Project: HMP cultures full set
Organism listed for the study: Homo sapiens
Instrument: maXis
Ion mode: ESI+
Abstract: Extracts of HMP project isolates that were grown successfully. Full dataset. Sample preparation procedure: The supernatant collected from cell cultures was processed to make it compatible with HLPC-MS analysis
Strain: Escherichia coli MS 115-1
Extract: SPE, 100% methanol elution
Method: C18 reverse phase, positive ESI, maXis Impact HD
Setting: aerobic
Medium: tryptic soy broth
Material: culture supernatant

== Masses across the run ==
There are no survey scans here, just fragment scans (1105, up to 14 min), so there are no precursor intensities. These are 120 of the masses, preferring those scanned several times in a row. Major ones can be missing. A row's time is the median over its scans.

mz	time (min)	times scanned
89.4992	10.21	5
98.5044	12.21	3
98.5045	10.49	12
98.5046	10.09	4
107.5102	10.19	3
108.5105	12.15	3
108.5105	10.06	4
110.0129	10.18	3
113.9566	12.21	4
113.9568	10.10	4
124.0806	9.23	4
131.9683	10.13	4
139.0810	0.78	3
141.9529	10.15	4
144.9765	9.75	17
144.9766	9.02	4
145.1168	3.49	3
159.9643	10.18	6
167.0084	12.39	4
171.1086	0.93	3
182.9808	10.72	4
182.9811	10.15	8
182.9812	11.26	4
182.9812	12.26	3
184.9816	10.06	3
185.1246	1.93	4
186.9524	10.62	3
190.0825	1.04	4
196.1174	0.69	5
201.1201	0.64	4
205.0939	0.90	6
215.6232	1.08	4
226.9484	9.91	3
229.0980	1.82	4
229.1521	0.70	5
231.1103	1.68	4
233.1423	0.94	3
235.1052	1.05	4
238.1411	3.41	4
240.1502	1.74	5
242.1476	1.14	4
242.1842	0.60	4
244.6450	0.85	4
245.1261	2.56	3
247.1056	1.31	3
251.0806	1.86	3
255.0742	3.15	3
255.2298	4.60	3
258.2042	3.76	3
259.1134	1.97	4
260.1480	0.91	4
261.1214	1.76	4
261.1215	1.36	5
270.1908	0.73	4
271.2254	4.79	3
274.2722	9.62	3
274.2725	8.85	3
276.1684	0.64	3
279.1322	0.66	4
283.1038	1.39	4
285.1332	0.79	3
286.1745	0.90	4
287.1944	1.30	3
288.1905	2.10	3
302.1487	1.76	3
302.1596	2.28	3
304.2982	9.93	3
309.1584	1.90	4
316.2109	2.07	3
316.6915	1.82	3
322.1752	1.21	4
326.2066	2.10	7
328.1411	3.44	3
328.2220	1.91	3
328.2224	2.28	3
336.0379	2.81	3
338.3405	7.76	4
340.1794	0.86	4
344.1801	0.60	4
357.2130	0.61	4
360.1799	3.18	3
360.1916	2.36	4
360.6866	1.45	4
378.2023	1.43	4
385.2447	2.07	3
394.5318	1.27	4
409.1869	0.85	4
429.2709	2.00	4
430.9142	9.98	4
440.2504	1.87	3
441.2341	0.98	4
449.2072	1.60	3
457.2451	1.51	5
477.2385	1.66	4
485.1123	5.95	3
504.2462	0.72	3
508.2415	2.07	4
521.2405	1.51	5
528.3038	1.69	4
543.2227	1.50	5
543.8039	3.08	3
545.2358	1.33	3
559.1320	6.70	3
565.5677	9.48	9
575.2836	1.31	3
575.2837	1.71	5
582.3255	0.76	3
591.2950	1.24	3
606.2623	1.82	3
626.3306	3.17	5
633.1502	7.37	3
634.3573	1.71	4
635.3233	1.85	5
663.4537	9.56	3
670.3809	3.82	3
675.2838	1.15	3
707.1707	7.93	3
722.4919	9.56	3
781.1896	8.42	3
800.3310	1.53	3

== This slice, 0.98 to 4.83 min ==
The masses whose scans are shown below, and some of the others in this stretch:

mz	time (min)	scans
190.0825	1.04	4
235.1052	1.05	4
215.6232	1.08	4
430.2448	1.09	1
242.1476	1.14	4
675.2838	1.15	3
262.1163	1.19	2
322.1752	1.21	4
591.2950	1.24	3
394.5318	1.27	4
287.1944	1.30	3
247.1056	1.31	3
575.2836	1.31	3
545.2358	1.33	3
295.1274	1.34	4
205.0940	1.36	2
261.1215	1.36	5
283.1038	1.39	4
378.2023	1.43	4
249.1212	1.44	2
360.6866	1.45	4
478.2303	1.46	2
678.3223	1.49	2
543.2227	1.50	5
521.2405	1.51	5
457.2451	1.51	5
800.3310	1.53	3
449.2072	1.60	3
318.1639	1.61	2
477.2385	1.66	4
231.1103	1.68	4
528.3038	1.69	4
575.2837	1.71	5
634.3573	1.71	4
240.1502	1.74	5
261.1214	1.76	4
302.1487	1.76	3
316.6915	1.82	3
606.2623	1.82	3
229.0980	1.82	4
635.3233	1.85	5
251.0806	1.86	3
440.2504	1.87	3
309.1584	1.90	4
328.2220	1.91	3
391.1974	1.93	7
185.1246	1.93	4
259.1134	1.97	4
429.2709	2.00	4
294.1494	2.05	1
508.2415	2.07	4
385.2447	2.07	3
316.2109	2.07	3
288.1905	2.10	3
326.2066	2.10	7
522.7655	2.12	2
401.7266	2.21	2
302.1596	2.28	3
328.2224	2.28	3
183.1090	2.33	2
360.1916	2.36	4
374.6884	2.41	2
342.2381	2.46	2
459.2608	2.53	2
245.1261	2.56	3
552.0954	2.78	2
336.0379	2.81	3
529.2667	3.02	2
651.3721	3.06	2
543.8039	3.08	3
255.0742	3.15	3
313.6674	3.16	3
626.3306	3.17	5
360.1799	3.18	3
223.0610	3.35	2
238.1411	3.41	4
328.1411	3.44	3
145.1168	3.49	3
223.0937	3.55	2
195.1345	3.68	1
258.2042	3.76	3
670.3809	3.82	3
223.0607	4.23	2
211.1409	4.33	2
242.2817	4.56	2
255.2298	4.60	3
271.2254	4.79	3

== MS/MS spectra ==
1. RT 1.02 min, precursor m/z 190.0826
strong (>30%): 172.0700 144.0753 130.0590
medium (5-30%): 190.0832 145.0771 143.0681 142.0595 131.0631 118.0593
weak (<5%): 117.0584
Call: By mass alone: 144.0753 C5H10N3O2+, 142.0595 C5H8N3O2+.

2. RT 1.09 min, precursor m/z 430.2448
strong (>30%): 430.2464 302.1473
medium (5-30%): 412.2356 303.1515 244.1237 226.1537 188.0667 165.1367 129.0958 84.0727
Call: Best ion formula, uncertain: C22H32N5O4+.
Assigned peaks:
430.2464 C22H32N5O4+ (precursor)
412.2356 C22H30N5O3+
302.1473 C16H20N3O3+
244.1237 C19H16+•
226.1537 C11H20N3O2+
188.0667 C6H10N3O4+

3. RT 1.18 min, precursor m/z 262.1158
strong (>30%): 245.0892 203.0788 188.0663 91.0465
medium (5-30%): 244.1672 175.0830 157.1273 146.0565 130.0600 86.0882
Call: Best ion formula, uncertain: C11H17N3NaO3+.
Assigned peaks:
245.0892 C11H14N2NaO3+
203.0788 C9H12N2NaO2+
188.0663 C9H11NNaO2+
175.0830 C8H12N2NaO+
130.0600 C4H8N3O2+

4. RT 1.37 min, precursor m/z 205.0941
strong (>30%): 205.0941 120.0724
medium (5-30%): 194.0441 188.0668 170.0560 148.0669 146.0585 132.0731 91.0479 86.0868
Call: Mass differences fit NH3 to 188.0668, H2O + NH3 to 170.0560.

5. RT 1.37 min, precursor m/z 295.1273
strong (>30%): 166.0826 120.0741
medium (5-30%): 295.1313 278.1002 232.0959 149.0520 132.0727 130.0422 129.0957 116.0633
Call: Best ion formula, uncertain: C14H19N2O5+.

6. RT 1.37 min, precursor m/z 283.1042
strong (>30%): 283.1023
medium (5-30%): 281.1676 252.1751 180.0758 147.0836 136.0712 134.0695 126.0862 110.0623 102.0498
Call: The ion is C14H16N2NaO3+. This ion alone may not settle the call. Much of the strong signal is not assigned to this ion.

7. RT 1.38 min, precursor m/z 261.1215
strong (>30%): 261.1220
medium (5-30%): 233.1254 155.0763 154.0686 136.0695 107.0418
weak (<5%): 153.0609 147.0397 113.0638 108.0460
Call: Best ion formula, uncertain: C14H17N2O3+. A better scan would help confirm this.

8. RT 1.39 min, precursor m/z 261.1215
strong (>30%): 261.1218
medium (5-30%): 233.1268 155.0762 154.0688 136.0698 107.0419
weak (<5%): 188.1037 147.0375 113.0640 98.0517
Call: Best ion formula, uncertain: C14H17N2O3+. A better scan would help confirm this.

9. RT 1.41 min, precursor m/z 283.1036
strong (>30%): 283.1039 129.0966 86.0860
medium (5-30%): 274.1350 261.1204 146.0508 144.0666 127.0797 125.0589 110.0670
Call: The ion is C14H16N2NaO3+. This ion alone may not settle the call. Much of the strong signal is not assigned to this ion.

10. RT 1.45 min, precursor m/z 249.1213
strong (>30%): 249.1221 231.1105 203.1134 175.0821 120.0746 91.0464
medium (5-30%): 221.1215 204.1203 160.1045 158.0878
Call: Best ion formula, uncertain: C11H18N2NaO3+.

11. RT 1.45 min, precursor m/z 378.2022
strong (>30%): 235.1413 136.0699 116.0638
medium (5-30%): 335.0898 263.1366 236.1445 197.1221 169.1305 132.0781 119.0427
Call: The ion is C19H28N3O5+. A better scan would help confirm this. Much of the strong signal is not assigned to this ion.

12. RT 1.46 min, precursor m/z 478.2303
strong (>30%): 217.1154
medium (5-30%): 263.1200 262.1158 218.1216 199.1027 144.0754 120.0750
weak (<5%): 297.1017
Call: Best ion formula, uncertain: C22H32N5O7+. A better scan would help confirm this.
Assigned peaks:
199.1027 C4H15N4O5+
144.0754 C5H10N3O2+

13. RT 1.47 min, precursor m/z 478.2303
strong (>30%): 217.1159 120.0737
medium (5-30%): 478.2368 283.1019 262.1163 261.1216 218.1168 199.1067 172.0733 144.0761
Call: Best ion formula, uncertain: C22H32N5O7+. A better scan would help confirm this.
Assigned peaks:
283.1019 C11H15N4O5+
262.1163 C13H16N3O3+
261.1216 C14H17N2O3+
199.1067 C9H15N2O3+
144.0761 C5H10N3O2+

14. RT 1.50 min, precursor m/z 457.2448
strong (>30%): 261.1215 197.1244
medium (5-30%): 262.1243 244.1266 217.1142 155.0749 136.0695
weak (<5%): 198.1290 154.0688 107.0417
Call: Likely formula C24H32N4O5 ([M+H]+, ion C24H33N4O5+). Class: Carboxylic acids and derivatives.
Assigned peaks:
261.1215 C14H17N2O3+
244.1266 C10H18N3O4+
197.1244 C5H17N4O4+
Chance of each structure for C24H32N4O5 [M+H]+:
Mabetailiamide, CC(C)C1NC(=O)C2CCCN2C(=O)C(Cc2ccc(O)cc2)NC(=O)C2CCCN2C1=O 54%
other 46%

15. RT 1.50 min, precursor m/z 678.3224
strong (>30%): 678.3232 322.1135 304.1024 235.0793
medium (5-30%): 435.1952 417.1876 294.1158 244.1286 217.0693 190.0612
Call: Best ion formula, uncertain: C29H44N9O10+. A better scan would help confirm this.
Assigned peaks:
678.3232 C29H44N9O10+ (precursor)
217.0693 C9H13O6+
190.0612 C9H8N3O2+

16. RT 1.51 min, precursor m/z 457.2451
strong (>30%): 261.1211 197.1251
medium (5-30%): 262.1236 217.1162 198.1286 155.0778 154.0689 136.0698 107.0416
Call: Likely formula C24H32N4O5 ([M+H]+, ion C24H33N4O5+).
Assigned peaks:
261.1211 C14H17N2O3+
217.1162 C9H17N2O4+
197.1251 C5H17N4O4+
Chance of each structure for C24H32N4O5 [M+H]+:
Mabetailiamide, CC(C)C1NC(=O)C2CCCN2C(=O)C(Cc2ccc(O)cc2)NC(=O)C2CCCN2C1=O 54%
other 46%

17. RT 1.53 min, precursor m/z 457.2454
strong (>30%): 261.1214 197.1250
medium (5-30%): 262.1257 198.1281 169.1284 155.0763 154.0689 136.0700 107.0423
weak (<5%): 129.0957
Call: [M+H]+ of C24H32N4O5; a weak lead is Mabetailiamide, CC(C)C1NC(=O)C2CCCN2C(=O)C(Cc2ccc(O)cc2)NC(=O)C2CCCN2C1=O or something close to it. Class: Carboxylic acids and derivatives.
Assigned peaks:
261.1214 C14H17N2O3+
197.1250 C5H17N4O4+

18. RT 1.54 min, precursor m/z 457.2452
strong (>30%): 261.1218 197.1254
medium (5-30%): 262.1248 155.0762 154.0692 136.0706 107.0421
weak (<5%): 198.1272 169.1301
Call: [M+H]+ of C24H32N4O5; a weak lead is Mabetailiamide, CC(C)C1NC(=O)C2CCCN2C(=O)C(Cc2ccc(O)cc2)NC(=O)C2CCCN2C1=O or something close to it. Class: Carboxylic acids and derivatives.
Assigned peaks:
261.1218 C14H17N2O3+
197.1254 C5H17N4O4+
136.0706 C3H10N3O3+

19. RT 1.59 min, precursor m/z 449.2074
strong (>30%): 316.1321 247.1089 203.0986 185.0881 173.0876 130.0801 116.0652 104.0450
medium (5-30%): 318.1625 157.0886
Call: [M+H]+ of C18H32N4O7S; a weak lead is CSCCC(NC(=O)C(NC(=O)C(N)C(C)O)C(C)O)C(=O)N1CCCC1C(=O)O or something close to it. Class: Carboxylic acids and derivatives.
Assigned peaks:
318.1625 C17H24N3OS+
316.1321 C13H22N3O4S+
247.1089 C10H19N2O3S+
157.0886 C11H11N+•

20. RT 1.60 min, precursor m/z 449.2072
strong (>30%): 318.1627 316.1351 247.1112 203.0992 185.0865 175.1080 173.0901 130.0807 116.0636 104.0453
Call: Best ion formula, uncertain: C18H33N4O7S+. A better scan would help confirm this.
Assigned peaks:
247.1112 C10H19N2O3S+
175.1080 C7H15N2O3+
Chance of each structure for C18H32N4O7S [M+H]+:
CSCCC(NC(=O)C(NC(=O)C(N)C(C)O)C(C)O)C(=O)N1CCCC1C(=O)O 28%
other 72%

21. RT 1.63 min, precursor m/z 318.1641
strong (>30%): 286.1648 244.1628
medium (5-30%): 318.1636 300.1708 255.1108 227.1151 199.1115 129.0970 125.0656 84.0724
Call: Best ion formula, uncertain: C13H24N3O6+. A better scan would help confirm this. Much of the strong signal is not assigned to this ion.

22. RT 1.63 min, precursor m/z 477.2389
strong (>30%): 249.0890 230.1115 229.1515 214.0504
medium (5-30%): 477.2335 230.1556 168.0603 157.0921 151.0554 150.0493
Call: Likely formula C20H36N4O7S ([M+H]+, ion C20H37N4O7S+). Class: Polypeptides.
Assigned peaks:
477.2335 C20H37N4O7S+ (precursor)
214.0504 C12H8NO3+
168.0603 C3H10N3O5+
Chance of each structure for C20H36N4O7S [M+H]+:
CCC(C)C(NC(=O)C1CCCN1C(=O)C(CCS(C)=O)NC(=O)C(N)C(C)O)C(=O)O (in silico) 8%
CC(C)CC(NC(=O)C1CCCN1C(=O)C(CCS(C)=O)NC(=O)C(N)C(C)O)C(=O)O (in silico) 3%
other 89%

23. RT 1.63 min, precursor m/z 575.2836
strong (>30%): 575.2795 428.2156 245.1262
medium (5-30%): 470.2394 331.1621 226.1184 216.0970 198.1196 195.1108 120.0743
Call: [M+H]+ of C27H38N6O8; probably NC(=O)CCC(NC(=O)C1CCCN1C(=O)C1CCCN1C(=O)C(N)Cc1ccccc1)C(=O)NC(CO)C(=O)O or a near isomer. Class: Polypeptides.
Assigned peaks:
575.2795 C27H39N6O8+ (precursor)
470.2394 C24H32N5O5+
226.1184 C10H16N3O3+
216.0970 C8H14N3O4+

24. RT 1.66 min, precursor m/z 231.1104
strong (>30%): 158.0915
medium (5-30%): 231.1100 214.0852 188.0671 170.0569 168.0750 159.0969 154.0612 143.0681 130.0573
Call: Ranked ion formulas (unconfirmed): C8H15N4O4+ 0.66. Top candidate: [M+H]+ of C8H14N4O4. Assuming C8H15N4O4+: assigned ions: 188.0671 C6H10N3O4+, 168.0750 C7H10N3O2+, 158.0915 C6H12N3O2+, 154.0612 C6H8N3O2+.

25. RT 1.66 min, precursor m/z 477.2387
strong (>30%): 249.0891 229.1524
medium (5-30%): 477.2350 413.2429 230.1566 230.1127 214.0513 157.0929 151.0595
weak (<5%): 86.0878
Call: Likely formula C20H36N4O7S ([M+H]+, ion C20H37N4O7S+). Class: Polypeptides.
Assigned peaks:
477.2350 C20H37N4O7S+ (precursor)
230.1127 C9H16N3O4+
229.1524 C11H21N2O3+
151.0595 C5H11O5+
Chance of each structure for C20H36N4O7S [M+H]+:
CCC(C)C(NC(=O)C1CCCN1C(=O)C(CCS(C)=O)NC(=O)C(N)C(C)O)C(=O)O (in silico) 8%
CC(C)CC(NC(=O)C1CCCN1C(=O)C(CCS(C)=O)NC(=O)C(N)C(C)O)C(=O)O (in silico) 3%
other 89%

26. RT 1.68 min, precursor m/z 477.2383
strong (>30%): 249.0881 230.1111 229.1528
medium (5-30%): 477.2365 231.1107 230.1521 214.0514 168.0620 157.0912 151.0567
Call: Likely formula C20H36N4O7S ([M+H]+, ion C20H37N4O7S+). Class: Polypeptides. A better scan would help confirm this.
Assigned peaks:
477.2365 C20H37N4O7S+ (precursor)
231.1107 C13H15N2O2+
229.1528 C11H21N2O3+
168.0620 C3H10N3O5+
151.0567 C9H11S+
Chance of each structure for C20H36N4O7S [M+H]+:
CCC(C)C(NC(=O)C1CCCN1C(=O)C(CCS(C)=O)NC(=O)C(N)C(C)O)C(=O)O (in silico) 7%
CC(C)CC(NC(=O)C1CCCN1C(=O)C(CCS(C)=O)NC(=O)C(N)C(C)O)C(=O)O (in silico) 3%
other 90%

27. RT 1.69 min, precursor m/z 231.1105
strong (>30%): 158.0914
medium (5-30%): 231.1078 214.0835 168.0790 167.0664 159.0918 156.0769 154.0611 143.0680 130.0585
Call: Mass differences fit NH3 to 214.0835, C2H5NO2 to 156.0769. Ranked ion formulas (unconfirmed): C8H15N4O4+ 0.48.

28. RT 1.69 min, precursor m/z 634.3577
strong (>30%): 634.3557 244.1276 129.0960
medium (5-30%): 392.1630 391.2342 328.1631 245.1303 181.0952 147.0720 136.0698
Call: Best ion formula, uncertain: C30H48N7O8+.
Assigned peaks:
634.3557 C30H48N7O8+ (precursor)
392.1630 C13H24N6O8+•
244.1276 C10H18N3O4+
Chance of each structure for C30H47N7O8 [M+H]+:
CC(C)C(NC(=O)C(CCCCN)NC(=O)C(N)Cc1ccc(O)cc1)C(=O)N1CCCC1C(=O)NC(CCC(N)=O)C(=O)O (in silico) 20%
other 80%

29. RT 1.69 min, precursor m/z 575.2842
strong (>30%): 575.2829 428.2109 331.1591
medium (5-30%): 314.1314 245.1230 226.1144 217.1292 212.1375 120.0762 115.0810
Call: [M+H]+ of C27H38N6O8; probably NC(=O)CCC(NC(=O)C1CCCN1C(=O)C1CCCN1C(=O)C(N)Cc1ccccc1)C(=O)NC(CO)C(=O)O or a near isomer. Class: Polypeptides.
Assigned peaks:
575.2829 C27H39N6O8+ (precursor)
428.2109 C18H30N5O7+
331.1591 C13H23N4O6+
245.1230 C9H17N4O4+
226.1144 C5H16N5O5+
217.1292 C8H17N4O3+
120.0762 C3H10N3O2+

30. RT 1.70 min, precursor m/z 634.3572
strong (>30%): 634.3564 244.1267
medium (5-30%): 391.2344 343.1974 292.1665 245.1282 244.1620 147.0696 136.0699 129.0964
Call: Best ion formula, uncertain: C30H48N7O8+. A better scan would help confirm this.
Assigned peaks:
634.3564 C30H48N7O8+ (precursor)
343.1974 C15H27N4O5+

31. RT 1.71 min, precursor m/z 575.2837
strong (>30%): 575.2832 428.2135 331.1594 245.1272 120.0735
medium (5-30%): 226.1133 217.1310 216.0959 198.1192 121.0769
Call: The ion is C27H39N6O8+. Class: Polypeptides.
Assigned peaks:
575.2832 C27H39N6O8+ (precursor)
331.1594 C13H23N4O6+
245.1272 C14H17N2O2+
226.1133 C5H16N5O5+

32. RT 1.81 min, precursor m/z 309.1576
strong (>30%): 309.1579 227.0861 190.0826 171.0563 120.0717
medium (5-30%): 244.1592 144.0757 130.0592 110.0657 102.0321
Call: By mass alone: 144.0757 C5H10N3O2+.

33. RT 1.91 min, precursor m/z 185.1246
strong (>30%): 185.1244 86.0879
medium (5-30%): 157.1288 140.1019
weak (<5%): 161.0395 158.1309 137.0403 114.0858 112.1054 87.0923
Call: Mass differences fit CO to 157.1288, CH3NO to 140.1019.

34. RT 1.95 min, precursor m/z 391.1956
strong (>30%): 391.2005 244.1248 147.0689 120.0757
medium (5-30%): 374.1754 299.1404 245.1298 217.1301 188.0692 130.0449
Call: Best ion formula, uncertain: C19H27N4O5+. A better scan would help confirm this.

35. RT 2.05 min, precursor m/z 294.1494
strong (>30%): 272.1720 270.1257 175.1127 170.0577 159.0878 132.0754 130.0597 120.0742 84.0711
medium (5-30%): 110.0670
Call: Unknown.

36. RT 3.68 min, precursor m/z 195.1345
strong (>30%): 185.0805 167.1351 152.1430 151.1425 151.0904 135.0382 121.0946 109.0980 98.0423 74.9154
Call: Not annotated.

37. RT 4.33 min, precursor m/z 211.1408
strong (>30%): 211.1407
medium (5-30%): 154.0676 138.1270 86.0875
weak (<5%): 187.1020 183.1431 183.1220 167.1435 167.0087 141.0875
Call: No confident match or formula.

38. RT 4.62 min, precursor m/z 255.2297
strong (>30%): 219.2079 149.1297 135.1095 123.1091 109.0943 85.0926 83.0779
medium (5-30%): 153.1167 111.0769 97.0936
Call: The ion is C16H31O2+. A better scan would help confirm this. Much of the strong signal is not assigned to this ion.

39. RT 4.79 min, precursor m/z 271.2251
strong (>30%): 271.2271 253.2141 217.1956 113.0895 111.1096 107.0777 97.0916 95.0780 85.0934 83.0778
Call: Mass differences fit H2O to 253.2141.

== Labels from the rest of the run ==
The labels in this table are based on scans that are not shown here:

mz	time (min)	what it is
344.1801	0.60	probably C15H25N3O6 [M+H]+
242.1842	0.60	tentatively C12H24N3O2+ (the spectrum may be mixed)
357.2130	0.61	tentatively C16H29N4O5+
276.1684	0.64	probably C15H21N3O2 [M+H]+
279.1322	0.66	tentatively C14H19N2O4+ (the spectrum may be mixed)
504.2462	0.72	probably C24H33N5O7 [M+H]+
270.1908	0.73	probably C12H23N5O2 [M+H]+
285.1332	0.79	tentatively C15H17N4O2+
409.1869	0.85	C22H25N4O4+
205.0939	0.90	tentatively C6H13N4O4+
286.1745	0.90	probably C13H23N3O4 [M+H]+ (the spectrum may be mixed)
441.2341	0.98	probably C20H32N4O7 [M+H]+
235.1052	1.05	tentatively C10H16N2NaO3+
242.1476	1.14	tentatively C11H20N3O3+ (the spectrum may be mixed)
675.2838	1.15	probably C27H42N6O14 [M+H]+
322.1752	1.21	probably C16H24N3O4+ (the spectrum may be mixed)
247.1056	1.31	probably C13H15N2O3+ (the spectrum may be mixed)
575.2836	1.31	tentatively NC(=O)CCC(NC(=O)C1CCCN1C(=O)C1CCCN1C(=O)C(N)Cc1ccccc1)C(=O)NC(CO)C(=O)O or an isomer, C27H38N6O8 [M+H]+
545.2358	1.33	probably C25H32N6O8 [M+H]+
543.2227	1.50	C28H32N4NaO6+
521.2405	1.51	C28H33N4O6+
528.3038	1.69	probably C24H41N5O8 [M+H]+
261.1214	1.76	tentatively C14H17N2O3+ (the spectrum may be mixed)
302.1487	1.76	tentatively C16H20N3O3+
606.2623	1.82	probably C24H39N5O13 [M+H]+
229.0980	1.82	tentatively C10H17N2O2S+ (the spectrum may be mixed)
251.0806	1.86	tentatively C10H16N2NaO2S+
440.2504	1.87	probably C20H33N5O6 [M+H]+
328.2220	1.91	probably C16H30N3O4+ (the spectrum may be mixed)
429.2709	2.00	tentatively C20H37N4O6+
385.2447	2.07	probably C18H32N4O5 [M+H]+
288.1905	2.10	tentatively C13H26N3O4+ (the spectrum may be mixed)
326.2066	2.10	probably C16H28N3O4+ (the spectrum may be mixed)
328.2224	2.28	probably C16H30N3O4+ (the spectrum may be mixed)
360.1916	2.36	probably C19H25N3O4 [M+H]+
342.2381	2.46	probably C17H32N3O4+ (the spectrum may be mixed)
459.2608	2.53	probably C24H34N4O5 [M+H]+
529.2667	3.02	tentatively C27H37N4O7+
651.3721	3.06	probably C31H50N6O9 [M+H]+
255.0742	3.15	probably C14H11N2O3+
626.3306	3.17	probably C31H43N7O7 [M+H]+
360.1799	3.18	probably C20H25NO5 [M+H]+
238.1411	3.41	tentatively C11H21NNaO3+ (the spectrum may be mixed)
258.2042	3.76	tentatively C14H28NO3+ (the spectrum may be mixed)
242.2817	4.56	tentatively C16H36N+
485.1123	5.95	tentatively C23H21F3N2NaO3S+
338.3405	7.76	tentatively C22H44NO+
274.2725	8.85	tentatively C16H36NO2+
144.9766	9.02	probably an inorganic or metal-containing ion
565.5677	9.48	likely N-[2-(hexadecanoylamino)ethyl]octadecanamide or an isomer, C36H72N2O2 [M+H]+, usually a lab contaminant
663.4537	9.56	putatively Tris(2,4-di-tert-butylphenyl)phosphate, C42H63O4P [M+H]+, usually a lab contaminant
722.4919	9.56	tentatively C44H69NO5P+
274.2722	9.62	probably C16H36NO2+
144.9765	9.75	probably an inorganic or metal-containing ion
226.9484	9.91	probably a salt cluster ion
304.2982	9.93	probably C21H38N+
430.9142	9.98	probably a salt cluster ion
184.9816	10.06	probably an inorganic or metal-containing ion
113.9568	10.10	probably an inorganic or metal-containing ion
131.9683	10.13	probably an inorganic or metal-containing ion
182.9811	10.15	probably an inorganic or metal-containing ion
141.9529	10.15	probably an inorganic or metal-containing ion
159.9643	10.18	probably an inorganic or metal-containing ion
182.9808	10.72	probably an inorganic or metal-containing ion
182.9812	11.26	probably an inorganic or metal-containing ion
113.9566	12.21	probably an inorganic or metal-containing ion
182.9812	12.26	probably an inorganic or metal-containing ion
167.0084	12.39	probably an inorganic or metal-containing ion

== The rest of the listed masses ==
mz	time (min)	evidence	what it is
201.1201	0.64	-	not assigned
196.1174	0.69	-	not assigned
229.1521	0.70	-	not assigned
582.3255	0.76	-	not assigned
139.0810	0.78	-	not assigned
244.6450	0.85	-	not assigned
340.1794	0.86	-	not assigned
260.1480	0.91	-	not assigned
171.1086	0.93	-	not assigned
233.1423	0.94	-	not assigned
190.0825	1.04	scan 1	not assigned
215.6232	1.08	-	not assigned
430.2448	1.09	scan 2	tentatively C22H32N5O4+
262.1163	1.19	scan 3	tentatively C11H17N3NaO3+
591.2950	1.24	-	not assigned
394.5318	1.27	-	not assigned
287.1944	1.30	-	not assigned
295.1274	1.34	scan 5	tentatively C14H19N2O5+
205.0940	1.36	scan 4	not assigned
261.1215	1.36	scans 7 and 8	tentatively C14H17N2O3+
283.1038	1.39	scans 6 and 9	probably C14H16N2NaO3+ (the spectrum may be mixed)
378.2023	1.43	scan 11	probably C19H28N3O5+ (the spectrum may be mixed)
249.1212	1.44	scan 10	tentatively C11H18N2NaO3+
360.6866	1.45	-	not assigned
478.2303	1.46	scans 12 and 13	tentatively C22H32N5O7+
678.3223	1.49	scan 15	tentatively C29H44N9O10+
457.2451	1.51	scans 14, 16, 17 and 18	tentatively Mabetailiamide or an isomer, C24H32N4O5 [M+H]+
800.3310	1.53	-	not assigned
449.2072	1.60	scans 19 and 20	tentatively CSCCC(NC(=O)C(NC(=O)C(N)C(C)O)C(C)O)C(=O)N1CCCC1C(=O)O or an isomer, C18H32N4O7S [M+H]+
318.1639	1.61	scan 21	tentatively C13H24N3O6+ (the spectrum may be mixed)
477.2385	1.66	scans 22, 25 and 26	probably C20H36N4O7S [M+H]+
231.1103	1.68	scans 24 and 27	not assigned
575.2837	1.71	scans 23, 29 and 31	likely NC(=O)CCC(NC(=O)C1CCCN1C(=O)C1CCCN1C(=O)C(N)Cc1ccccc1)C(=O)NC(CO)C(=O)O or an isomer, C27H38N6O8 [M+H]+
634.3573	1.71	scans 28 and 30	tentatively C30H48N7O8+
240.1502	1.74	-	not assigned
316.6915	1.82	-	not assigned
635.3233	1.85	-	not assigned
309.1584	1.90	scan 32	not assigned
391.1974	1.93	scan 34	tentatively C19H27N4O5+
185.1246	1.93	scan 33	not assigned
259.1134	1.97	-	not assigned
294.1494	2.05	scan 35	not assigned
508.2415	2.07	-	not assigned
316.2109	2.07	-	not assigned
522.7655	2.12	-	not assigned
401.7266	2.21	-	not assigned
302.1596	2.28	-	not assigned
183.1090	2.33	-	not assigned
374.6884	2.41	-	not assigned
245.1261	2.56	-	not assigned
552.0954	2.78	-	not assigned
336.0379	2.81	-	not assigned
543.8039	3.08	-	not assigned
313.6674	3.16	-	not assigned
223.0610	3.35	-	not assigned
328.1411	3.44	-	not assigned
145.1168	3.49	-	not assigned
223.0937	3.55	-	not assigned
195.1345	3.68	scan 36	not assigned
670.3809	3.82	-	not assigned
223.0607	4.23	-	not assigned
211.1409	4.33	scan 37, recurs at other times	not assigned (perhaps background, or a peak's tail)
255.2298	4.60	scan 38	probably C16H31O2+ (the spectrum may be mixed)
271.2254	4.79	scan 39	not assigned
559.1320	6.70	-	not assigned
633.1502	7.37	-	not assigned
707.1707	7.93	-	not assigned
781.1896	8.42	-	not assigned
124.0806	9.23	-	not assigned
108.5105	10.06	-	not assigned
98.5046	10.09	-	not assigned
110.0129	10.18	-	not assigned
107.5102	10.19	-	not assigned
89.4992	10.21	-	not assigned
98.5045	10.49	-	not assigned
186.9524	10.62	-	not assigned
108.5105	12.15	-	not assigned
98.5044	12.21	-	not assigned